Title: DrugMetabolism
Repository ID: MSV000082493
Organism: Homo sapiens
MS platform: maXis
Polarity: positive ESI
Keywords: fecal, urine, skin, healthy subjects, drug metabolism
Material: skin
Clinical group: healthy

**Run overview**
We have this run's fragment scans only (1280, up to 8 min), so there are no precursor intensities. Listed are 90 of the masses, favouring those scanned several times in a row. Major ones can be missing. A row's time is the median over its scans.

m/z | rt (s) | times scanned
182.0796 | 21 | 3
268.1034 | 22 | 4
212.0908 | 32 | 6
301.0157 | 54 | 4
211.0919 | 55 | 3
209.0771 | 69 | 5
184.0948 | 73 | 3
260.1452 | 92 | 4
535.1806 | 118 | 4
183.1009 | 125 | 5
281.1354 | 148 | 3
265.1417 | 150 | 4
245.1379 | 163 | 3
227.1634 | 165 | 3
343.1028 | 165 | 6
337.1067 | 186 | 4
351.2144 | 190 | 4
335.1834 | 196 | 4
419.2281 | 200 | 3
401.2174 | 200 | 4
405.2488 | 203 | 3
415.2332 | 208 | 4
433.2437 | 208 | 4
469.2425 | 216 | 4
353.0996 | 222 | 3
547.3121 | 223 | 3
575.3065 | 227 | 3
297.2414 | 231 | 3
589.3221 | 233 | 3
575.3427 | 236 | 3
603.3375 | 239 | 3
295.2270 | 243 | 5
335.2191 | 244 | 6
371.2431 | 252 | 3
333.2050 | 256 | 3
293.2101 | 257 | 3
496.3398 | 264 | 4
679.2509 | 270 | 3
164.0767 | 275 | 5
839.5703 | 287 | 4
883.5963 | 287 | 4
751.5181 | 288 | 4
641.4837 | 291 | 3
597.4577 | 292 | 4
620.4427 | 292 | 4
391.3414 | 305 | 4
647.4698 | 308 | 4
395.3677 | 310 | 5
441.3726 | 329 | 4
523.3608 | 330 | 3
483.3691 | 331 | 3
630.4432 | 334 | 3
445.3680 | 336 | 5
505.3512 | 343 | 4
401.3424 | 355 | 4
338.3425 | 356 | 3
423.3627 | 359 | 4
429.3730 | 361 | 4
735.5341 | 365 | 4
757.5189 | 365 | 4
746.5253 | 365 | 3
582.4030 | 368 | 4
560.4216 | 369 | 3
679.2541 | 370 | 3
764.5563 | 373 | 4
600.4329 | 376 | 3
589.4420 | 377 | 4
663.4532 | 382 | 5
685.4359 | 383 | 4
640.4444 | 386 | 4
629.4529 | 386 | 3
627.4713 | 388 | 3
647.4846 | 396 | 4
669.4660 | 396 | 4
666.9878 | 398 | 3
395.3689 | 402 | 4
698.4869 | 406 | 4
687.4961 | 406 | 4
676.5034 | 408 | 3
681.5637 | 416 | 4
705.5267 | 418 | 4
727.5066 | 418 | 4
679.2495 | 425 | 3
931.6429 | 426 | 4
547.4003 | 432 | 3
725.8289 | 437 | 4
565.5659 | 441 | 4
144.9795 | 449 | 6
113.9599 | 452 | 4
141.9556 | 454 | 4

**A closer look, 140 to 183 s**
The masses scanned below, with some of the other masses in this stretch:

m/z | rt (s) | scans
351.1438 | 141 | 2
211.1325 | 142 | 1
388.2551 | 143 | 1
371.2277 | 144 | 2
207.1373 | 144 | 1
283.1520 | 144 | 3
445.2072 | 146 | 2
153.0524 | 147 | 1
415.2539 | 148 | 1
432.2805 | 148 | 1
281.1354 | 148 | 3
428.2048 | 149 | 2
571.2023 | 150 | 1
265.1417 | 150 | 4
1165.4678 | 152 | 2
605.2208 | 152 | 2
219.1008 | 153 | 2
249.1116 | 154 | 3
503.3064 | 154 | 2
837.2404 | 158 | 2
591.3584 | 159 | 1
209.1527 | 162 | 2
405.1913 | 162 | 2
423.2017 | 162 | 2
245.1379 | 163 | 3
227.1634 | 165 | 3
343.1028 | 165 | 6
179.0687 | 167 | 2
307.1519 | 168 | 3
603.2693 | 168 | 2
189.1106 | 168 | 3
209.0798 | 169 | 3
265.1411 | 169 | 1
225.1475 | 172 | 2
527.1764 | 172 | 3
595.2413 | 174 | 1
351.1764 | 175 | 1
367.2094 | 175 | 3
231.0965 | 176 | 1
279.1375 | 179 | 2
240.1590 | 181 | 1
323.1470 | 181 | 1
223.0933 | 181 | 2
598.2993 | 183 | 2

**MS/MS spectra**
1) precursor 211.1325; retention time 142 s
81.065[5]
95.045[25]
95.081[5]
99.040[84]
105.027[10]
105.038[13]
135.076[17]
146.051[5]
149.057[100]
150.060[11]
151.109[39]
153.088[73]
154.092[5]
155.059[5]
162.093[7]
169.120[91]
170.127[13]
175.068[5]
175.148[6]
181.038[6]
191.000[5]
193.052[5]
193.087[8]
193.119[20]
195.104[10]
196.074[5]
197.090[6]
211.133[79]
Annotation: Ion formula C12H19O3+; adduct and structure open. This scan alone may not settle the call. Much of the strong signal is not assigned to this ion.

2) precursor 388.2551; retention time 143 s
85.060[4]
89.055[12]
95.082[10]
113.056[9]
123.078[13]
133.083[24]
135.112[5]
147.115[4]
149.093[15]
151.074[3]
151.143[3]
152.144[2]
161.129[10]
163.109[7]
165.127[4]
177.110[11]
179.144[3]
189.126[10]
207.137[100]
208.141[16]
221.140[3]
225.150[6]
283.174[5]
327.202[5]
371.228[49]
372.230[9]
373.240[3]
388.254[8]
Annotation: Ion formula probably C16H38NO9+. Another ion of the same compound would help confirm this. Estimated probability 0.76.
Peak formulas, by exact mass: 177.110 C8H17O4+; 189.126 C13H17O+; 207.137 C13H19O2+; 283.174 C12H27O7+ (loss of C4H11NO2); 327.202 C14H31O8+ (loss of C2H7NO); 371.228 C16H35O9+ (loss of NH3); 388.254 precursor

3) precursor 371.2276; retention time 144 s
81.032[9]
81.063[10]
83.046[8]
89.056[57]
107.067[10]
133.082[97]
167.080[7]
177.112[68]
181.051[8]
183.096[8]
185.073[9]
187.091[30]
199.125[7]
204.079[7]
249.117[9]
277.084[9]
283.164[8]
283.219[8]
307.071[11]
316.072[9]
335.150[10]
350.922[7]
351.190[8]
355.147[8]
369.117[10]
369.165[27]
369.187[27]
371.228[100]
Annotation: Ion formula C16H35O9+; adduct and structure open. This scan alone may not settle the call. Much of the strong signal is not assigned to this ion.

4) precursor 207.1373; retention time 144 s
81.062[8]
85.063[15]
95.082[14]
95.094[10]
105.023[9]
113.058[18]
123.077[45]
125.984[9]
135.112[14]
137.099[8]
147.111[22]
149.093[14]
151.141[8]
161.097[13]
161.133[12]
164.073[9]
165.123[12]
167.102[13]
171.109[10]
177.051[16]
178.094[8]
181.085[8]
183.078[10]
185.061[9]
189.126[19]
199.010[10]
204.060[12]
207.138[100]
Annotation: Ion formula C13H19O2+; adduct and structure open.

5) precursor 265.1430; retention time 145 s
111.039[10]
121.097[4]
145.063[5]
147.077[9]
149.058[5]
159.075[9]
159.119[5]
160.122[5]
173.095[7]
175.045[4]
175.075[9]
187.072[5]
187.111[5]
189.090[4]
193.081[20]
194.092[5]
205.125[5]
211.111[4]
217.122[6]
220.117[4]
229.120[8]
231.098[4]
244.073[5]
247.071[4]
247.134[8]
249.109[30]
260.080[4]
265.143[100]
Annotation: Ion formula C15H21O4+; adduct and structure open.

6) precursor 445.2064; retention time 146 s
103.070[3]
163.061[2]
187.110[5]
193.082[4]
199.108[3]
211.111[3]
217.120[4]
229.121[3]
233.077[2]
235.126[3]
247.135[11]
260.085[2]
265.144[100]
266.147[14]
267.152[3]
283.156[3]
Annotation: Ion C21H33O10+, likely [M+H]+ of C21H32O10; structure open. This scan alone may not settle the call. Estimated probability 0.77.
Peak formulas, by exact mass: 187.110 C13H15O+; 265.144 C15H21O4+ (loss of C6H12O6)
Chance of each structure for C21H32O10 [M+H]+: dihydrophaseic acid 4-O-glucoside, CC(C=CC1(O)C2(C)COC1(C)CC(OC1OC(CO)C(O)C(O)C1O)C2)=CC(=O)O, p=11%; none of these, p=89%

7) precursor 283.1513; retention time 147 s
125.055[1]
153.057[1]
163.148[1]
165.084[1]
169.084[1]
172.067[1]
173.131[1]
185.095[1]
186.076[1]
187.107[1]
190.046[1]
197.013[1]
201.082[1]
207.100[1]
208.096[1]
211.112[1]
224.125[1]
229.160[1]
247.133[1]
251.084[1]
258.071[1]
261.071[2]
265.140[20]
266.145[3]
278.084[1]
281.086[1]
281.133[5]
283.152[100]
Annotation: Ion formula probably C15H23O5+. This scan alone may not settle the call. Estimated probability 0.80.
Peak formulas, by exact mass: 169.084 C9H13O3+ (loss of C6H10O2); 207.100 C12H15O3+ (loss of C3H8O2); 247.133 C15H19O3+ (loss of 2 H2O); 265.140 C15H21O4+ (loss of H2O); 283.152 precursor
Chance of each structure for C15H22O5 [M+H]+: artemisinin, CC1CCC2C(C)C(=O)OC3OC4(C)CCC1C32OO4, p=11%; 11-O-debenzoyltashironin, CC1CCC2(O)C13CC(=O)C1(C)C(O)(OCC21C)C3O, p=5%; C=C1C(O)OC2OC3(C)CCC4C(C)CCC1C24OO3, p=4%; none of these, p=80%

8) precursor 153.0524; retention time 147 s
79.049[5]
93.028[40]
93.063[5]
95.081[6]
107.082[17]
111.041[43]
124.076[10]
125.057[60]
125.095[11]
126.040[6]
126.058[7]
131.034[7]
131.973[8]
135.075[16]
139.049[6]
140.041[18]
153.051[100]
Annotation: Ion formula probably C6H10NaO3+.

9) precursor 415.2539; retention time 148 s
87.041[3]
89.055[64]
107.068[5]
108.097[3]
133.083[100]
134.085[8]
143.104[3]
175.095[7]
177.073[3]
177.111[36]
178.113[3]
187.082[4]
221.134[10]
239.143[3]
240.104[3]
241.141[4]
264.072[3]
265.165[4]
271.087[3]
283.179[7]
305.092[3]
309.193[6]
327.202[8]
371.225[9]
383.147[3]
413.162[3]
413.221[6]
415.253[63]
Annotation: Ion formula C18H39O10+; adduct and structure open. This scan alone may not settle the call. Much of the strong signal is not assigned to this ion.

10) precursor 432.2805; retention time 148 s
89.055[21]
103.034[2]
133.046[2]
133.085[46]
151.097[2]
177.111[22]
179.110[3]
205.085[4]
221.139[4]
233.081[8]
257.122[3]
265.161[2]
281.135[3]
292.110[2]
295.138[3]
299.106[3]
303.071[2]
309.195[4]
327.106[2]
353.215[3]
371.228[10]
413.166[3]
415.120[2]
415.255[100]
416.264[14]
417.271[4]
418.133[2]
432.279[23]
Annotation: [M+NH4]+ of C18H38O10, probably Nonaethylene glycol, OCCOCCOCCOCCOCCOCCOCCOCCOCCO. Estimated probability 0.84.
Peak formulas, by exact mass: 133.085 C6H13O3+; 177.111 C8H17O4+; 371.228 C16H35O9+ (loss of C2H7NO); 415.255 C18H39O10+ (loss of NH3); 432.279 precursor
Chance of each structure for C18H38O10 [M+NH4]+: Nonaethylene glycol, OCCOCCOCCOCCOCCOCCOCCOCCOCCO, p=84%; none of these, p=16%

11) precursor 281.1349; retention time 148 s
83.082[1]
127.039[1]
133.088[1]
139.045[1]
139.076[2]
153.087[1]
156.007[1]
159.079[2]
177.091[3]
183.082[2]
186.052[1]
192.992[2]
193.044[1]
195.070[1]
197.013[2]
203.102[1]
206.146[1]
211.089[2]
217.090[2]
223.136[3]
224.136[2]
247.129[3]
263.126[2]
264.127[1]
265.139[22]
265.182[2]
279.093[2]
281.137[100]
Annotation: Ion formula probably C15H21O5+. This scan alone may not settle the call.

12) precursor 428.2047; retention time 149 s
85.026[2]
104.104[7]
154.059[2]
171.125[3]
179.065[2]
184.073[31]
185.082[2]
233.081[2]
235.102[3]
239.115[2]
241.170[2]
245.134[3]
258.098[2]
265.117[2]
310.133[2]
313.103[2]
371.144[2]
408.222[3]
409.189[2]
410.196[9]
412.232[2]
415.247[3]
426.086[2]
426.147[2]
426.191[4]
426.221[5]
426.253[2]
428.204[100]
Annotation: A weak lead: LPC 9:1;O2, C17H34NO9P, [M+H]+. This scan alone may not settle the call. Estimated probability 0.69.
Peak formulas, by exact mass: 184.073 C5H15NO4P+; 185.082 C9H13O4+; 233.081 C13H13O4+; 265.117 C11H22O5P+ (loss of C6H13NO4); 313.103 C11H22O8P+ (loss of C6H13NO); 371.144 C14H28O9P+ (loss of C3H7N); 410.196 C17H33NO8P+ (loss of H2O); 428.204 precursor

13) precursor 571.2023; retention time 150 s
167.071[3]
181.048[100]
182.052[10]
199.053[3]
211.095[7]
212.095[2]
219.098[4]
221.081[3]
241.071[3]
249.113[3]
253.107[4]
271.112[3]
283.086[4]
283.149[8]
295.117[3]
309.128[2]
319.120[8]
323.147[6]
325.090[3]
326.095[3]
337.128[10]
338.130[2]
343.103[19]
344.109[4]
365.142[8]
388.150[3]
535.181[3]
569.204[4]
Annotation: Ion C26H35O14+, likely [M+H]+ of C26H34O14; structure open. Estimated probability 0.92.
Peak formulas, by exact mass: 181.048 C9H9O4+; 211.095 C11H15O4+; 283.149 C22H19+; 319.120 C10H23O11+; 323.147 C17H23O6+; 337.128 C17H21O7+; 343.103 C15H19O9+; 365.142 C15H25O10+

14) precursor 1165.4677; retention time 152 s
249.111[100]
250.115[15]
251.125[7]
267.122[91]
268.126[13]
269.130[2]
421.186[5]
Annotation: Ion formula C56H77O26+; adduct and structure open. Estimated probability 1.00. Class: Lignan glycosides.
Peak formulas, by exact mass: 249.111 C14H17O4+; 251.125 C14H19O4+; 267.122 C14H19O5+

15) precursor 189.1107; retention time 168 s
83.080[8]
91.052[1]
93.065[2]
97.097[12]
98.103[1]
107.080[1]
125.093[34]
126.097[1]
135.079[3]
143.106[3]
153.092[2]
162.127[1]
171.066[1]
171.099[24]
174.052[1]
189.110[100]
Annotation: Azelaic acid, C9H16O4, [M+H]+, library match (level 2). SMILES C(CCCC(=O)O)CCCC(=O)O In shorthand, FA 9:1;O2.
Peak formulas, by exact mass: 135.079 C9H11O+ (loss of 3 H2O); 143.106 C8H15O2+ (loss of CH2O2); 171.099 C9H15O3+ (loss of H2O); 189.110 precursor

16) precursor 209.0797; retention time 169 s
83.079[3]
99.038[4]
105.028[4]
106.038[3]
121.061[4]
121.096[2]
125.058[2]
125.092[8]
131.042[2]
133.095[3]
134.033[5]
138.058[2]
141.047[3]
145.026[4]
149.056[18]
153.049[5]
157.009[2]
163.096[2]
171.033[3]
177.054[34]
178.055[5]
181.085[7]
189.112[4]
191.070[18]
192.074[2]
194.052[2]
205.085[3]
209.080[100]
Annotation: Ion formula C11H13O4+; adduct and structure open. Estimated probability 0.93.
Peak formulas, by exact mass: 125.058 C7H9O2+ (loss of C4H4O2); 145.026 C9H5O2+; 177.054 C10H9O3+ (loss of CH4O); 181.085 C10H13O3+ (loss of CO); 191.070 C11H11O3+ (loss of H2O); 209.080 precursor

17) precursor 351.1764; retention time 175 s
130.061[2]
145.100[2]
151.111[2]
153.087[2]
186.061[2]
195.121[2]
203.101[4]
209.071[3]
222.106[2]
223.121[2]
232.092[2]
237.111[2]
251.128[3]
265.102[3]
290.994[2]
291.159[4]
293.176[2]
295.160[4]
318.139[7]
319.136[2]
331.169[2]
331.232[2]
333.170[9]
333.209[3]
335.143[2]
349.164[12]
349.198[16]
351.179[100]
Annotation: Ion formula probably C17H28NaO6+. This spectrum alone may not be enough to confirm it.

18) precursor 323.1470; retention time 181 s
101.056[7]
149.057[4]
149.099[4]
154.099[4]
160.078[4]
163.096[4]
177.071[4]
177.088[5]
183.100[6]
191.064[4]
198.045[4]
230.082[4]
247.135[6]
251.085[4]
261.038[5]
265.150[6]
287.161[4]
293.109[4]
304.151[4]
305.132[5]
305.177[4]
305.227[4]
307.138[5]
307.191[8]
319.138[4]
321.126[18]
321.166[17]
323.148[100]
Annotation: Ion formula probably C15H24NaO6+. This spectrum alone may not be enough to confirm it.

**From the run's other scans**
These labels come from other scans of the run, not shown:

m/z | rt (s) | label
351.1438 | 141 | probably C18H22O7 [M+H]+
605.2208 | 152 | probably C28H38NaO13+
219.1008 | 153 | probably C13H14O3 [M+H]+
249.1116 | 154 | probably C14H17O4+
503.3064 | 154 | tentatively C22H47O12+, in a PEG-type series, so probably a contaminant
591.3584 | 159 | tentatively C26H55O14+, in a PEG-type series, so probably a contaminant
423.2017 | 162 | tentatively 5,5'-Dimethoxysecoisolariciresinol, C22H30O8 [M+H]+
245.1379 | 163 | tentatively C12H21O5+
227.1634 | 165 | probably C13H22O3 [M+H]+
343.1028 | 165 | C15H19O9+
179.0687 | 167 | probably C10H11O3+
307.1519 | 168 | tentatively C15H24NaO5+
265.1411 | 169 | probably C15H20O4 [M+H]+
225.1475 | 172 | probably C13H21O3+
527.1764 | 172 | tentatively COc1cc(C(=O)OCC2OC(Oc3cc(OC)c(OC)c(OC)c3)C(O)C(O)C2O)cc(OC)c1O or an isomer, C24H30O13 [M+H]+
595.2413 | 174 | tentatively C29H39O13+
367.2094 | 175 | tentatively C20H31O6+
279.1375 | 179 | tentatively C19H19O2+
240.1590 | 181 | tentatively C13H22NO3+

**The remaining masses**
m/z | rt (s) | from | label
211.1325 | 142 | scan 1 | probably C12H19O3+ (the spectrum may be mixed)
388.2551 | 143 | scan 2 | tentatively C16H38NO9+
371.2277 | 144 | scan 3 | probably C16H35O9+ (the spectrum may be mixed), in a PEG-type series, so probably a contaminant
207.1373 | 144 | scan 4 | probably C13H19O2+
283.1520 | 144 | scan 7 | tentatively C15H23O5+
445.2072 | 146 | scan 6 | probably C21H32O10 [M+H]+
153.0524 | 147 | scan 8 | tentatively C6H10NaO3+
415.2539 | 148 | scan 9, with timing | probably [M+H]+ of the molecule that gives 432.2805 (likely Nonaethylene glycol), usually a lab contaminant
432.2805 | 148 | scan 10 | likely Nonaethylene glycol, C18H38O10 [M+NH4]+, usually a lab contaminant
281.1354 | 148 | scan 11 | tentatively C15H21O5+
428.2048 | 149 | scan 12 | tentatively LPC 9:1;O2, C17H34NO9P [M+H]+
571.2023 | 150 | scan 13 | probably C26H34O14 [M+H]+
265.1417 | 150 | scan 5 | probably C15H21O4+
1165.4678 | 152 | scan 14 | C56H77O26+
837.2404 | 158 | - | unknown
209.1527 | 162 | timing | probably [M+H-H2O]+ of the molecule that gives 227.1634 (C13H22O3)
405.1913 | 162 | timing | probably [M+H-H2O]+ of the molecule that gives 423.2017 (tentatively 5,5'-Dimethoxysecoisolariciresinol)
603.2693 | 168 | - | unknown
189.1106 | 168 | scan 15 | putatively Azelaic acid, C9H16O4 [M+H]+
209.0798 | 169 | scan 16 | C11H13O4+
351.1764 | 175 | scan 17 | tentatively C17H28NaO6+
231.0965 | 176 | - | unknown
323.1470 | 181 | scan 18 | tentatively C15H24NaO6+
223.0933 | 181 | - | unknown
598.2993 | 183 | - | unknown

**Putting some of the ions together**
- At 148 s, 2 masses probably come from one molecule, likely Nonaethylene glycol (C18H38O10), usually a lab contaminant: 432.2805 [M+NH4]+ and 415.2539 [M+H]+.
- At 162 s, 2 masses probably come from one molecule, tentatively 5,5'-Dimethoxysecoisolariciresinol (C22H30O8): 423.2017 [M+H]+ and 405.1913 [M+H-H2O]+.
- At 165 s, 2 masses probably come from one molecule, C13H22O3: 227.1634 [M+H]+ and 209.1527 [M+H-H2O]+.